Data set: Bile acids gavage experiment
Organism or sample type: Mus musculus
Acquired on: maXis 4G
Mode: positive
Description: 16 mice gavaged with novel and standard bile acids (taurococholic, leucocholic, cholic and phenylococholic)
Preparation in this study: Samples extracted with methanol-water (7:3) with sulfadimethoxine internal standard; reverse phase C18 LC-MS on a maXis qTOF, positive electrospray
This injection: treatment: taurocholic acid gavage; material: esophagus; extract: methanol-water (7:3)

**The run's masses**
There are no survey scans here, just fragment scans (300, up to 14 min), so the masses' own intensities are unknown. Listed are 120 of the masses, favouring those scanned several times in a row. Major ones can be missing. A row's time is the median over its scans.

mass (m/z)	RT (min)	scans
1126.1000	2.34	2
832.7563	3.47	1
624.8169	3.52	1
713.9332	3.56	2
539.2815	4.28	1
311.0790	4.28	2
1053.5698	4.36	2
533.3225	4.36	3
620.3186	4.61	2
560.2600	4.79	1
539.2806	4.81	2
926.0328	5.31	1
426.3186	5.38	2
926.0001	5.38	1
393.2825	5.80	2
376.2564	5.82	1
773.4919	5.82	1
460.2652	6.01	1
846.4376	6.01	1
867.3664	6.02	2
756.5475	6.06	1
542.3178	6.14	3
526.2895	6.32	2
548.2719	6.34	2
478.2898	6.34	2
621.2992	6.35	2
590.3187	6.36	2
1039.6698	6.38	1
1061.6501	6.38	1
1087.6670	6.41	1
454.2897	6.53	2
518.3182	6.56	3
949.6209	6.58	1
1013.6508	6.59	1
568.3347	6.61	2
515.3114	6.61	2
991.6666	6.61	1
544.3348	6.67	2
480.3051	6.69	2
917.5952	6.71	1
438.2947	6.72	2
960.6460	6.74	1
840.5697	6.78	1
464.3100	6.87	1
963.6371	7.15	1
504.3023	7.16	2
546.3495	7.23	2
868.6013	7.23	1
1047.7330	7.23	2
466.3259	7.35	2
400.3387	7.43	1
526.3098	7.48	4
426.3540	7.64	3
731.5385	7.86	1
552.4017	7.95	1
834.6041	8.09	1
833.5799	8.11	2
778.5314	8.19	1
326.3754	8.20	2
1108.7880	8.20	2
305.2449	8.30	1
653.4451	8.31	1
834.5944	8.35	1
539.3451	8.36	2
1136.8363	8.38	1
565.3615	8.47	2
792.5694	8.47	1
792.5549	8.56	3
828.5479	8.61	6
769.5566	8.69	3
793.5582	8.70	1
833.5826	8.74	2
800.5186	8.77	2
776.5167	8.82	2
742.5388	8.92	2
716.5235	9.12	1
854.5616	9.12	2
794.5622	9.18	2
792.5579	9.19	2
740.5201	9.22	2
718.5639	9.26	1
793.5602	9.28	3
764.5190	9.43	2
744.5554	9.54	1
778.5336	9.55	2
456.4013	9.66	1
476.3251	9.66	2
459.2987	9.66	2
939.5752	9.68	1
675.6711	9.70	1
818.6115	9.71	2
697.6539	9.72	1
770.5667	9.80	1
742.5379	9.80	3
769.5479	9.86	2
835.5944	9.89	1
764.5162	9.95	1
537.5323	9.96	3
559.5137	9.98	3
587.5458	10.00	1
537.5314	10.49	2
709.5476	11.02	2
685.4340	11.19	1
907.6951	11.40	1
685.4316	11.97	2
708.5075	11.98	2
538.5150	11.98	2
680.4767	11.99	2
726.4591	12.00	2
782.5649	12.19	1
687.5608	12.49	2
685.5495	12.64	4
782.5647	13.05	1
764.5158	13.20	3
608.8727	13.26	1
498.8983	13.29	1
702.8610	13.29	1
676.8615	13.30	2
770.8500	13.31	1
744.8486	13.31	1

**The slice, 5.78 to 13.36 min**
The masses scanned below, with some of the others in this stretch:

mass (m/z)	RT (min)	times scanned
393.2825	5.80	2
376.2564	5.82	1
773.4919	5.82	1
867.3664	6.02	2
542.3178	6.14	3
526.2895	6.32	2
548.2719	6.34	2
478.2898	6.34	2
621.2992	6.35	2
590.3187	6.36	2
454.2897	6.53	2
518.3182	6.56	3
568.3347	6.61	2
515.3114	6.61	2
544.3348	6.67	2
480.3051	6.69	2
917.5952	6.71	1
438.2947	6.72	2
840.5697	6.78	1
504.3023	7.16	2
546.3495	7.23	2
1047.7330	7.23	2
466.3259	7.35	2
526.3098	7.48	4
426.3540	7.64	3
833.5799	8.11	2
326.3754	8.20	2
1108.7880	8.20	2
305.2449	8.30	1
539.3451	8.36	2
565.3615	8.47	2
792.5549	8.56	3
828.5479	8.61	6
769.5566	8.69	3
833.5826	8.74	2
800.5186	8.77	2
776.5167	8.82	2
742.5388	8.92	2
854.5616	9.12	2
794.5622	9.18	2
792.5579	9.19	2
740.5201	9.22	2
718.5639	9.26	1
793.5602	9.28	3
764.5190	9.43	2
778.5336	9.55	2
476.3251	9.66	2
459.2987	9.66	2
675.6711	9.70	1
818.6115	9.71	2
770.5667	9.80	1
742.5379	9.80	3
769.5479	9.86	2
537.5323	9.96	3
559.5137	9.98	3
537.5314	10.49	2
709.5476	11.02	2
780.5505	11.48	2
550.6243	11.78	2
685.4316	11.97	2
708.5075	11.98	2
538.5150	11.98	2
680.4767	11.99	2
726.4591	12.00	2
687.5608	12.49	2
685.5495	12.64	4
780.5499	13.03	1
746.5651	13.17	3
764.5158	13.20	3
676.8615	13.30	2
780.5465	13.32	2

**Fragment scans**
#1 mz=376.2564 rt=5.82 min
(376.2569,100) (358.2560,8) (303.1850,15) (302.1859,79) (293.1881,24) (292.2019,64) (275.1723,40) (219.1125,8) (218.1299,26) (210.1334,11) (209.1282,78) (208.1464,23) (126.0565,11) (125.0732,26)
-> Tentatively CC(C)(C)C(=O)Nc1cc(NC(=O)C(C)(C)C)cc(NC(=O)C(C)(C)C)c1 (C21H33N3O3, [M+H]+). Class: Benzene and substituted derivatives.
Fragment ions: 376.2569 C21H34N3O3+ (precursor) | 303.1850 C18H25NO3+• | 302.1859 C17H24N3O2+ | 292.2019 C16H26N3O2+ | 219.1125 C12H15N2O2+ | 218.1299 C12H16N3O+ | 209.1282 C11H17N2O2+
Chance of each structure for C21H33N3O3 [M+H]+: CC(C)(C)C(=O)Nc1cc(NC(=O)C(C)(C)C)cc(NC(=O)C(C)(C)C)c1 (0.69) | other (0.31)

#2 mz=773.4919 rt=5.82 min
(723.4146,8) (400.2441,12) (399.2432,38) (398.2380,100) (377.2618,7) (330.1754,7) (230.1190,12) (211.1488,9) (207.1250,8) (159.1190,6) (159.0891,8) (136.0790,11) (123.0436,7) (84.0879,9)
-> Comes out with scan 1, and the two masses fit one molecule, C21H33N3O3, as [M+H]+ there and [2M+Na]+ here. Tentatively CC(C)(C)C(=O)Nc1cc(NC(=O)C(C)(C)C)cc(NC(=O)C(C)(C)C)c1 (C21H33N3O3, [2M+Na]+). Another ion of the same compound would help confirm this.
Fragment ions: 230.1190 C14H16NO2+ | 211.1488 C16H19+ | 207.1250 C10H15N4O+ | 123.0436 C7H7O2+

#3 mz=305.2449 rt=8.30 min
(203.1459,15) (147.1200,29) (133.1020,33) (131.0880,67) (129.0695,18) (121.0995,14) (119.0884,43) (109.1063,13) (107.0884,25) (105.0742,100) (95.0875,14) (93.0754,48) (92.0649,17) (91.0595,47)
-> Composition C20H33O2+; not identified further. Some main peaks are unassigned, so the spectrum may be mixed.

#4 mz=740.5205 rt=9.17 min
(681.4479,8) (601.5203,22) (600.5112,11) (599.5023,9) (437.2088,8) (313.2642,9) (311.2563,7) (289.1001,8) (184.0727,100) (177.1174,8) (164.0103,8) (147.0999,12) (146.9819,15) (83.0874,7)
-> Best ion formula, uncertain: C41H75NO8P+. Class: Glycerophospholipids.
Fragment ions: 681.4479 C38H66O8P+ | 601.5203 C39H69O4+ | 600.5112 C35H71NO4P+ | 599.5023 C39H67O4+ | 311.2563 C19H35O3+ | 164.0103 C4H7NO4P+

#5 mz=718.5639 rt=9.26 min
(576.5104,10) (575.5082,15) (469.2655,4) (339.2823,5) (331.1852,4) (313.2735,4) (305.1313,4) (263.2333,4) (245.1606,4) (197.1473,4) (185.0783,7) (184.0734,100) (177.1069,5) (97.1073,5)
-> Tentatively the lipid PC O-32:1 (C40H80NO7P, [M+H]+). A better scan would help confirm this.
Fragment ions: 576.5104 C33H71NO4P+ | 575.5082 C37H67O4+ | 313.2735 C19H37O3+

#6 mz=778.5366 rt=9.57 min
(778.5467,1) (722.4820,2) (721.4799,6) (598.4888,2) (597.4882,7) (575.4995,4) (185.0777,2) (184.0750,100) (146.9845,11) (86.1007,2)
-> Ion C44H77NO8P+, likely [M+H]+ of C44H76NO8P; structure open. Class: Glycerophospholipids.
Fragment ions: 778.5467 C44H77NO8P+ (precursor) | 721.4799 C41H70O8P+ | 146.9845 C4H4O4P+

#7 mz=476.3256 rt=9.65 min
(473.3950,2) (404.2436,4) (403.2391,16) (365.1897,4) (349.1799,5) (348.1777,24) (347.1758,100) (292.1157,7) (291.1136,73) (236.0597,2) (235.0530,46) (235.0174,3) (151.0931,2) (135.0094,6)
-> Tentatively bis(2,4-ditert-butylphenyl) hydrogen phosphite, CC(C)(C)c1ccc(OP(O)Oc2ccc(C(C)(C)C)cc2C(C)(C)C)c(C(C)(C)C)c1 (C28H43O3P, [M+NH4]+). Class: Benzene and substituted derivatives.
Fragment ions: 403.2391 C24H36O3P+ | 347.1758 C20H28O3P+ | 291.1136 C16H20O3P+
Chance of each structure for C28H43O3P [M+NH4]+: bis(2,4-ditert-butylphenyl) hydrogen phosphite, CC(C)(C)c1ccc(OP(O)Oc2ccc(C(C)(C)C)cc2C(C)(C)C)c(C(C)(C)C)c1 (0.57) | other (0.43)

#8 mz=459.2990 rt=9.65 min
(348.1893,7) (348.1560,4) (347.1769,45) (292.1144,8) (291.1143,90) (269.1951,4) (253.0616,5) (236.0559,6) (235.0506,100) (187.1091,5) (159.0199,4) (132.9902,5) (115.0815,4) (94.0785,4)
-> Comes out with scan 7, and together they fit one molecule, C28H43O3P, as [M+NH4]+ there and [M+H]+ here. So this ion is probably C28H44O3P+.
Fragment ions: 347.1769 C20H28O3P+ | 291.1143 C16H20O3P+ | 235.0506 C12H12O3P+
Chance of each structure for C28H43O3P [M+H]+: bis(2,4-ditert-butylphenyl) hydrogen phosphite, CC(C)(C)c1ccc(OP(O)Oc2ccc(C(C)(C)C)cc2C(C)(C)C)c(C(C)(C)C)c1 (0.49) | bis(3,5-ditert-butylphenyl) hydrogen phosphite, CC(C)(C)c1cc(OP(O)Oc2cc(C(C)(C)C)cc(C(C)(C)C)c2)cc(C(C)(C)C)c1 (0.03) | bis(3,4-ditert-butylphenyl) hydrogen phosphite, CC(C)(C)c1ccc(OP(O)Oc2ccc(C(C)(C)C)c(C(C)(C)C)c2)cc1C(C)(C)C (0.03) | other (0.45)

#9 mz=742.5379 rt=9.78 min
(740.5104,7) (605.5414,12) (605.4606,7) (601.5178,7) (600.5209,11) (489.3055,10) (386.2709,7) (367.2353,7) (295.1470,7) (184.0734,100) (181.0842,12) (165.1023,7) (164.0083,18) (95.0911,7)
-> Best ion formula, uncertain: C41H77NO8P+. A better scan would help confirm this.
Fragment ions: 605.4606 C40H61O4+ | 601.5178 C39H69O4+ | 386.2709 C24H36NO3+

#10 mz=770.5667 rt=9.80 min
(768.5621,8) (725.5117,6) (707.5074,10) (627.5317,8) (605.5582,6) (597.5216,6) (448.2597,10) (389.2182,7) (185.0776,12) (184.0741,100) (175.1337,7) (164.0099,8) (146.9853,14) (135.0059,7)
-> Ion C43H81NO8P+, likely [M+H]+ of C43H80NO8P; structure open. Class: Glycerophospholipids.
Fragment ions: 725.5117 C41H74O8P+ | 707.5074 C41H72O7P+ | 597.5216 C40H69O3+ | 175.1337 C9H19O3+ | 164.0099 C4H7NO4P+ | 146.9853 C4H4O4P+

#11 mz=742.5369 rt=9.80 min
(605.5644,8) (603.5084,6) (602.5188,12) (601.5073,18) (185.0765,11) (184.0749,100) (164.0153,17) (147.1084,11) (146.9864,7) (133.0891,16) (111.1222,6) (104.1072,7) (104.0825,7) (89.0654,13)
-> Ion C41H77NO8P+, likely [M+H]+ of C41H76NO8P; structure open. Class: Glycerophospholipids.
Fragment ions: 133.0891 C9H11N+• | 104.1072 C5H14NO+

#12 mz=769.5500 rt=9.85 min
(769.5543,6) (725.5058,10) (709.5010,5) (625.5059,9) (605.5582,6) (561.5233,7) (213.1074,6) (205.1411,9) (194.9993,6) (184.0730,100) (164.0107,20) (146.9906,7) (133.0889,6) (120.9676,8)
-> Tentatively the lipid PC 34:5 (C42H74NO8P, [M+NH4]+). A better scan would help confirm this.
Fragment ions: 769.5543 C42H78N2O8P+ (precursor) | 725.5058 C40H72NO8P+• | 164.0107 C4H7NO4P+ | 120.9676 C2H2O4P+

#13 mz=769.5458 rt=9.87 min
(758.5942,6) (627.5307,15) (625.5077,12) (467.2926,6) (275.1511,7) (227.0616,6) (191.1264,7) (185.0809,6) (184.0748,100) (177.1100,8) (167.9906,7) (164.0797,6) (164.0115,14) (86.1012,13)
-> Ion C42H78N2O8P+, likely [M+NH4]+ of C42H74NO8P; structure open. Class: Glycerophospholipids.
Fragment ions: 467.2926 C26H44O5P+ | 164.0115 C4H7NO4P+

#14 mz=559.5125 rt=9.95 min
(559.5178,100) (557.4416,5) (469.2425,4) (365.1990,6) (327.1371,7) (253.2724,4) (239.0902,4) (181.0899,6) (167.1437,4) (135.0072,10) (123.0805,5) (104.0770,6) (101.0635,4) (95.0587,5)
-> Composition C34H68N2NaO2+; not identified further. Another ion of the same compound would help confirm this.

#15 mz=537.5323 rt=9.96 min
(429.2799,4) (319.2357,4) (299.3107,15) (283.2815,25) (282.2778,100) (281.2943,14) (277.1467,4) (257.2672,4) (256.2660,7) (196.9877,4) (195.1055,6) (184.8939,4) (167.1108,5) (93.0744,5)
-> Tentatively N-[2-(hexadecanoylamino)ethyl]hexadecanamide, CCCCCCCCCCCCCCCC(=O)NCCNC(=O)CCCCCCCCCCCCCCC or a related isomer (C34H68N2O2, [M+H]+). Class: Fatty Acyls. A better scan would help confirm this.
Fragment ions: 282.2778 C18H36NO+ | 281.2943 C18H37N2+

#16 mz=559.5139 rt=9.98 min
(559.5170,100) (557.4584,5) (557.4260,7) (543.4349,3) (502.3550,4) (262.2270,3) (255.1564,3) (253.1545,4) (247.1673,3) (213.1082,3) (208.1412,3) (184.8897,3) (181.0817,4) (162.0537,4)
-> Comes out with scan 15, and together they fit one molecule, C34H68N2O2, as [M+H]+ there and [M+Na]+ here. That would make the ion C34H68N2NaO2+.

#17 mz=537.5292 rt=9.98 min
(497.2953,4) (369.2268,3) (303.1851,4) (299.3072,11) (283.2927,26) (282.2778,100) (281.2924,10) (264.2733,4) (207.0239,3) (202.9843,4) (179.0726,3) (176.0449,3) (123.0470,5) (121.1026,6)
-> Tentatively N-[2-(hexadecanoylamino)ethyl]hexadecanamide, CCCCCCCCCCCCCCCC(=O)NCCNC(=O)CCCCCCCCCCCCCCC or a related isomer (C34H68N2O2, [M+H]+). Class: Fatty Acyls. A better scan would help confirm this.
Fragment ions: 299.3072 C18H39N2O+ | 282.2778 C18H36NO+ | 121.1026 C9H13+

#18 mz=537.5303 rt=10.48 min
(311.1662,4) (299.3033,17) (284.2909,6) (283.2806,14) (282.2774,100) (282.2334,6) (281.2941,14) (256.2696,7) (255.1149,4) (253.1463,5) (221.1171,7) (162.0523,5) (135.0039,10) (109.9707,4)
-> Best ion formula, uncertain: C34H69N2O2+. A better scan would help confirm this.
Fragment ions: 282.2774 C18H36NO+ | 281.2941 C18H37N2+
Chance of each structure for C34H68N2O2 [M+H]+: N-[2-(hexadecanoylamino)ethyl]hexadecanamide, CCCCCCCCCCCCCCCC(=O)NCCNC(=O)CCCCCCCCCCCCCCC (0.24) | other (0.76)

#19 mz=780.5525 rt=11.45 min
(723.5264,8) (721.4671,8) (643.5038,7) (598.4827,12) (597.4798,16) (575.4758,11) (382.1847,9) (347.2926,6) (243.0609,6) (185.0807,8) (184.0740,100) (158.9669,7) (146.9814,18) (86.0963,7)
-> Ion C44H79NO8P+, likely [M+H]+ of C44H78NO8P; structure open. Class: Glycerophospholipids.
Fragment ions: 643.5038 C37H72O6P+ | 347.2926 C23H39O2+ | 185.0807 C9H13O4+ | 86.0963 C5H12N+

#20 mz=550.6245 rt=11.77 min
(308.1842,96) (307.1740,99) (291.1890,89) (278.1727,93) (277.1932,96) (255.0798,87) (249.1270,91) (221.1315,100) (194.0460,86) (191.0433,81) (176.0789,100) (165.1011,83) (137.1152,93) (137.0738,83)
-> Best ion formula, uncertain: C38H80N+.

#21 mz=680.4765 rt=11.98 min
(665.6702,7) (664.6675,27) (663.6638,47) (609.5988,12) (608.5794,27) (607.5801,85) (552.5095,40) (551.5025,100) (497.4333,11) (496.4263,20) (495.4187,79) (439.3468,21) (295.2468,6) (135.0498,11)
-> Best ion formula, uncertain: C42H67NO4P+. A better scan would help confirm this.

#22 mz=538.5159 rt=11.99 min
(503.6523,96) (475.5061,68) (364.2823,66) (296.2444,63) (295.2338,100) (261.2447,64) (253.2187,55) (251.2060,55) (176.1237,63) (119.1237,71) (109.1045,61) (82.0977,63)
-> Best ion formula, uncertain: C34H68NO3+. Some main peaks are unassigned, so the spectrum may be mixed.

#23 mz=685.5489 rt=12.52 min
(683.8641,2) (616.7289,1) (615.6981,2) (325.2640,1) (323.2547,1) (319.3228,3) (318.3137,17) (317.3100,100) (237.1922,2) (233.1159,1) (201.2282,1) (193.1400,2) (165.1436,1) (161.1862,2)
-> Best ion formula, uncertain: C45H74NaO3+. A better scan would help confirm this. Some main peaks are unassigned, so the spectrum may be mixed.

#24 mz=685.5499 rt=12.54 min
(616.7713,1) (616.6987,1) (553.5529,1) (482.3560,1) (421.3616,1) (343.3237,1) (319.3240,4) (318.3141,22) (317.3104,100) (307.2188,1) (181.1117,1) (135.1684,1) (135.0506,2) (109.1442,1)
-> Best ion formula, uncertain: C45H74NaO3+. A better scan would help confirm this. Some main peaks are unassigned, so the spectrum may be mixed.

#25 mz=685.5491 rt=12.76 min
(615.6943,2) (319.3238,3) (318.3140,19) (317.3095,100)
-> Best ion formula, uncertain: C45H74NaO3+. A better scan would help confirm this. Some main peaks are unassigned, so the spectrum may be mixed.

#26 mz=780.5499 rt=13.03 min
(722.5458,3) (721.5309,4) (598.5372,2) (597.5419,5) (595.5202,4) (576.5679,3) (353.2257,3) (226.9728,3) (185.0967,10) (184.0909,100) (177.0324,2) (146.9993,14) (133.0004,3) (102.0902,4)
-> Best ion formula, uncertain: C44H79NO8P+. A better scan would help confirm this. Some main peaks are unassigned, so the spectrum may be mixed.

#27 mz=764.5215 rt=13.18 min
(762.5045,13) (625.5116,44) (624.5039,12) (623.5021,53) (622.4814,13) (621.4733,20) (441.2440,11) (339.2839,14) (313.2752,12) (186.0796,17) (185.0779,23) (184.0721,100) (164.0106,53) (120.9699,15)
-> Best ion formula, uncertain: C43H75NO8P+. Class: Glycerophospholipids.
Fragment ions: 441.2440 C23H38O6P+ | 313.2752 C19H37O3+ | 164.0106 C4H7NO4P+ | 120.9699 C2H2O4P+

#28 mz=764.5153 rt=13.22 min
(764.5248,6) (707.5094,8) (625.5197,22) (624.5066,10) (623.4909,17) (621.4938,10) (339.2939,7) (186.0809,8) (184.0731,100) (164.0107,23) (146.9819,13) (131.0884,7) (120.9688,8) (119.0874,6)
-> Best ion formula, uncertain: C43H75NO8P+. Class: Glycerophospholipids.
Fragment ions: 764.5248 C43H75NO8P+ (precursor) | 625.5197 C41H69O4+ | 164.0107 C4H7NO4P+ | 120.9688 C2H2O4P+

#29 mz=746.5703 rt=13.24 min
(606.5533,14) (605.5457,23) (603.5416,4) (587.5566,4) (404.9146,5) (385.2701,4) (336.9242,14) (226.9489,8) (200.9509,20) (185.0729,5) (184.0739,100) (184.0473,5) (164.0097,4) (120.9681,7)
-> Best ion formula, uncertain: C41H81NO8P+. Class: Glycerophospholipids.
Fragment ions: 385.2701 C18H42O6P+ | 164.0097 C4H7NO4P+ | 120.9681 C2H2O4P+

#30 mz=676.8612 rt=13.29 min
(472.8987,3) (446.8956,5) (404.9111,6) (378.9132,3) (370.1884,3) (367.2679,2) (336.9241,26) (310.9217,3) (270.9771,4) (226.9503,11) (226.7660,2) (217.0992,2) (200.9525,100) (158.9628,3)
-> Likely inorganic or metal-containing ion.

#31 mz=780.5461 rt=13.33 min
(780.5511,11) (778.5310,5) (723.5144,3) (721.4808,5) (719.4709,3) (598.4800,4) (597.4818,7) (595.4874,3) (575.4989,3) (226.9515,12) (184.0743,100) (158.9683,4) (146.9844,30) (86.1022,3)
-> Best ion formula, uncertain: C42H80NNaO8P+. Class: Glycerophospholipids.
Fragment ions: 780.5511 C42H80NNaO8P+ (precursor) | 721.4808 C39H71NaO8P+ | 146.9844 C4H4O4P+

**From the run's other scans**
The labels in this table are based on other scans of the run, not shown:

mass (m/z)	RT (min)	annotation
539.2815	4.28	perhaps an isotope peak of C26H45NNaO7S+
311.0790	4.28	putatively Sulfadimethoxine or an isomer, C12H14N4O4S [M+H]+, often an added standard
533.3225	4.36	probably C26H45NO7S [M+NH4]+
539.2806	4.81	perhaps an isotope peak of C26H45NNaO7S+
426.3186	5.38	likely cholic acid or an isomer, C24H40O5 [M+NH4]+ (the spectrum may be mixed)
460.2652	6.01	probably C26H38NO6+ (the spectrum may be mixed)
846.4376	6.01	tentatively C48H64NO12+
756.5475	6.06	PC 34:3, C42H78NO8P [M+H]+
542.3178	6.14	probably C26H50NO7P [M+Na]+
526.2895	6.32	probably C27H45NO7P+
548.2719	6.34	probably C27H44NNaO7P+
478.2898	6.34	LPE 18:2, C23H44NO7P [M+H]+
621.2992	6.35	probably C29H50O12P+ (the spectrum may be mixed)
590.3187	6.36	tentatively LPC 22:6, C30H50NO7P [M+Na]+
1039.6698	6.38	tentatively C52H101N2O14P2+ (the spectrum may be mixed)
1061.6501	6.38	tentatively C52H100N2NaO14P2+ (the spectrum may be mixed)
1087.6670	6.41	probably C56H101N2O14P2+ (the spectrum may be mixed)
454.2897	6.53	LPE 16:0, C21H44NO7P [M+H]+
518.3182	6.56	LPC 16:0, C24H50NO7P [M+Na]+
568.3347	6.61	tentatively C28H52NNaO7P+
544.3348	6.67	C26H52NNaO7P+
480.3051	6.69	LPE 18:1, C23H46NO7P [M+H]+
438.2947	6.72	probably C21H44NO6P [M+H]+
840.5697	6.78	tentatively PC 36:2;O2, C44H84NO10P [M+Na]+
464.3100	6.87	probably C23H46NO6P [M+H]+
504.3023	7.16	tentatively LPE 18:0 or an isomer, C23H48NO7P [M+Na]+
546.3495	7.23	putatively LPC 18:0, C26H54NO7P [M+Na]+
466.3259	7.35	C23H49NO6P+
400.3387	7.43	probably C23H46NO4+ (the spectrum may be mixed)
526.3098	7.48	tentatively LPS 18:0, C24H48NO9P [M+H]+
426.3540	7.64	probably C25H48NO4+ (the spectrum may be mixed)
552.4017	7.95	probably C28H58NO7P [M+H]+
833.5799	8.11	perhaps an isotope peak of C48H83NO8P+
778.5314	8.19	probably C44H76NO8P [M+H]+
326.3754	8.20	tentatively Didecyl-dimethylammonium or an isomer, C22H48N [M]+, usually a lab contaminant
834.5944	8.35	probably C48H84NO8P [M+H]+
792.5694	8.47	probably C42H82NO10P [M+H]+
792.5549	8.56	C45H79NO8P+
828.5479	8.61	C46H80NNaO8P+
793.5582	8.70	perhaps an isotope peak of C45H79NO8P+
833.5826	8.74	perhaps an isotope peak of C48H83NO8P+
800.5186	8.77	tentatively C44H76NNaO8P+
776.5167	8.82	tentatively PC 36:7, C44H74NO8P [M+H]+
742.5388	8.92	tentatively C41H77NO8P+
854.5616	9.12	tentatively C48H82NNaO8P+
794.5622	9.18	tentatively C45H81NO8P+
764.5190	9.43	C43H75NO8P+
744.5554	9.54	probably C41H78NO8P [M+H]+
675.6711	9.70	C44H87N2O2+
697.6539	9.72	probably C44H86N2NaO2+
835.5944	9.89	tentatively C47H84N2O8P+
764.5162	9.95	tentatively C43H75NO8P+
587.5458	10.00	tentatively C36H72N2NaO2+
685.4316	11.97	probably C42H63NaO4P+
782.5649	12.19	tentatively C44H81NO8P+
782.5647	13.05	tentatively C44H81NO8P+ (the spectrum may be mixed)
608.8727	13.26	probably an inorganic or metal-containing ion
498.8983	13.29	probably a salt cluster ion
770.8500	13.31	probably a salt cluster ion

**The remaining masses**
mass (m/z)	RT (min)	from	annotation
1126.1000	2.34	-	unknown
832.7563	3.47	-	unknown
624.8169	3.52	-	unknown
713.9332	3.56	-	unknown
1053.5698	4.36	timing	probably [2M+Na]+ of the molecule that gives 533.3225 (C26H45NO7S)
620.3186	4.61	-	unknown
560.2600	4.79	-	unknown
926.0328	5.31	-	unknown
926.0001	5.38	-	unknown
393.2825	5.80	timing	probably [M+NH4]+ of the molecule that gives 376.2564 (C21H33N3O3), usually a lab contaminant
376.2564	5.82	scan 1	tentatively CC(C)(C)C(=O)Nc1cc(NC(=O)C(C)(C)C)cc(NC(=O)C(C)(C)C)c1, C21H33N3O3 [M+H]+, usually a lab contaminant
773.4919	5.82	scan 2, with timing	probably [2M+Na]+ of the molecule that gives 376.2564 (C21H33N3O3), usually a lab contaminant
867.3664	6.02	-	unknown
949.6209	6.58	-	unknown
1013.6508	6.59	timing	probably [2M+Na]+ of the molecule that gives 518.3182 (LPC 16:0)
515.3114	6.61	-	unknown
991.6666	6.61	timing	probably [2M+H]+ of the molecule that gives 518.3182 (LPC 16:0)
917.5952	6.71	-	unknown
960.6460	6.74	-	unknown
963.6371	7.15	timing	probably [2M+H]+ of the molecule that gives 504.3023 (tentatively LPE 18:0 or an isomer)
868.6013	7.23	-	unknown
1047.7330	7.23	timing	probably [2M+H]+ of the molecule that gives 546.3495 (putatively LPC 18:0)
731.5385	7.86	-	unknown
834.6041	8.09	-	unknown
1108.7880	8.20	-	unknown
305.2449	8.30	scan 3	probably C20H33O2+ (the spectrum may be mixed)
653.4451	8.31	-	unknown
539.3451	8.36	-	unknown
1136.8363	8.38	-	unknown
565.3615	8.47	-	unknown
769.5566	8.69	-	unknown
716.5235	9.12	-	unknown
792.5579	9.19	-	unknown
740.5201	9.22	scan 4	tentatively C41H75NO8P+
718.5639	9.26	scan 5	tentatively PC O-32:1, C40H80NO7P [M+H]+
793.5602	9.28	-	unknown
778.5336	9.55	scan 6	probably C44H76NO8P [M+H]+
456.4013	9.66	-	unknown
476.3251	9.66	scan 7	tentatively bis(2,4-ditert-butylphenyl) hydrogen phosphite, C28H43O3P [M+NH4]+, usually a lab contaminant
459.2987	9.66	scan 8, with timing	probably [M+H]+ of the molecule that gives 476.3251 (C28H43O3P), usually a lab contaminant
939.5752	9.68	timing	probably [2M+Na]+ of the molecule that gives 476.3251 (C28H43O3P), usually a lab contaminant
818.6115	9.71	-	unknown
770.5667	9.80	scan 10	probably C43H80NO8P [M+H]+
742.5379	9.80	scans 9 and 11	probably C41H76NO8P [M+H]+
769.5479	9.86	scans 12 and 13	tentatively PC 34:5, C42H74NO8P [M+NH4]+
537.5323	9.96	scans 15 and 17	tentatively N-[2-(hexadecanoylamino)ethyl]hexadecanamide or an isomer, C34H68N2O2 [M+H]+, usually a lab contaminant
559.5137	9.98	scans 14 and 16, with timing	probably [M+Na]+ of the molecule that gives 537.5323 (tentatively N-[2-(hexadecanoylamino)ethyl]hexadecanamide or an isomer), usually a lab contaminant
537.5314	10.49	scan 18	tentatively C34H69N2O2+
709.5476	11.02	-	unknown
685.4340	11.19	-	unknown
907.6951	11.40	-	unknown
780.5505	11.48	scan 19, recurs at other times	probably C44H78NO8P [M+H]+ (perhaps background, or a peak's tail)
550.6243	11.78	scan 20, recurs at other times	tentatively C38H80N+ (perhaps background, or a peak's tail)
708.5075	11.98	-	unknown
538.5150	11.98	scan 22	tentatively C34H68NO3+ (the spectrum may be mixed)
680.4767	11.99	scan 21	tentatively C42H67NO4P+
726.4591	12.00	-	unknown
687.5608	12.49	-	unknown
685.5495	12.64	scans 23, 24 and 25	tentatively C45H74NaO3+ (the spectrum may be mixed)
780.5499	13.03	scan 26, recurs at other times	tentatively C44H79NO8P+ (the spectrum may be mixed) (perhaps background, or a peak's tail)
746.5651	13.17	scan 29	tentatively C41H81NO8P+
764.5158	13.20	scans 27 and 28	tentatively C43H75NO8P+
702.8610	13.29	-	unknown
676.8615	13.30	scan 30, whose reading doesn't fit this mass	unknown
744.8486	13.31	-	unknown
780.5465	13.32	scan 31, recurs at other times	tentatively C42H80NNaO8P+ (perhaps background, or a peak's tail)

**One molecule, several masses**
- At 4.36 min, 2 masses probably come from one molecule, C26H45NO7S: 533.3225 [M+NH4]+ and 1053.5698 [2M+Na]+.
- At 5.82 min, 3 masses probably come from one molecule, tentatively CC(C)(C)C(=O)Nc1cc(NC(=O)C(C)(C)C)cc(NC(=O)C(C)(C)C)c1 (C21H33N3O3), usually a lab contaminant: 376.2564 [M+H]+, 393.2825 [M+NH4]+ and 773.4919 [2M+Na]+.
- At 6.56 min, 3 masses probably come from one molecule, LPC 16:0 (C24H50NO7P): 518.3182 [M+Na]+, 991.6666 [2M+H]+ and 1013.6508 [2M+Na]+.
- At 7.16 min, 2 masses probably come from one molecule, tentatively LPE 18:0 or an isomer (C23H48NO7P): 504.3023 [M+Na]+ and 963.6371 [2M+H]+.
- At 7.23 min, 2 masses probably come from one molecule, putatively LPC 18:0 (C26H54NO7P): 546.3495 [M+Na]+ and 1047.7330 [2M+H]+.
- At 9.66 min, 3 masses probably come from one molecule, tentatively bis(2,4-ditert-butylphenyl) hydrogen phosphite (C28H43O3P), usually a lab contaminant: 476.3251 [M+NH4]+, 459.2987 [M+H]+ and 939.5752 [2M+Na]+.
- At 9.96 min, 2 masses probably come from one molecule, tentatively N-[2-(hexadecanoylamino)ethyl]hexadecanamide or an isomer (C34H68N2O2), usually a lab contaminant: 537.5323 [M+H]+ and 559.5137 [M+Na]+.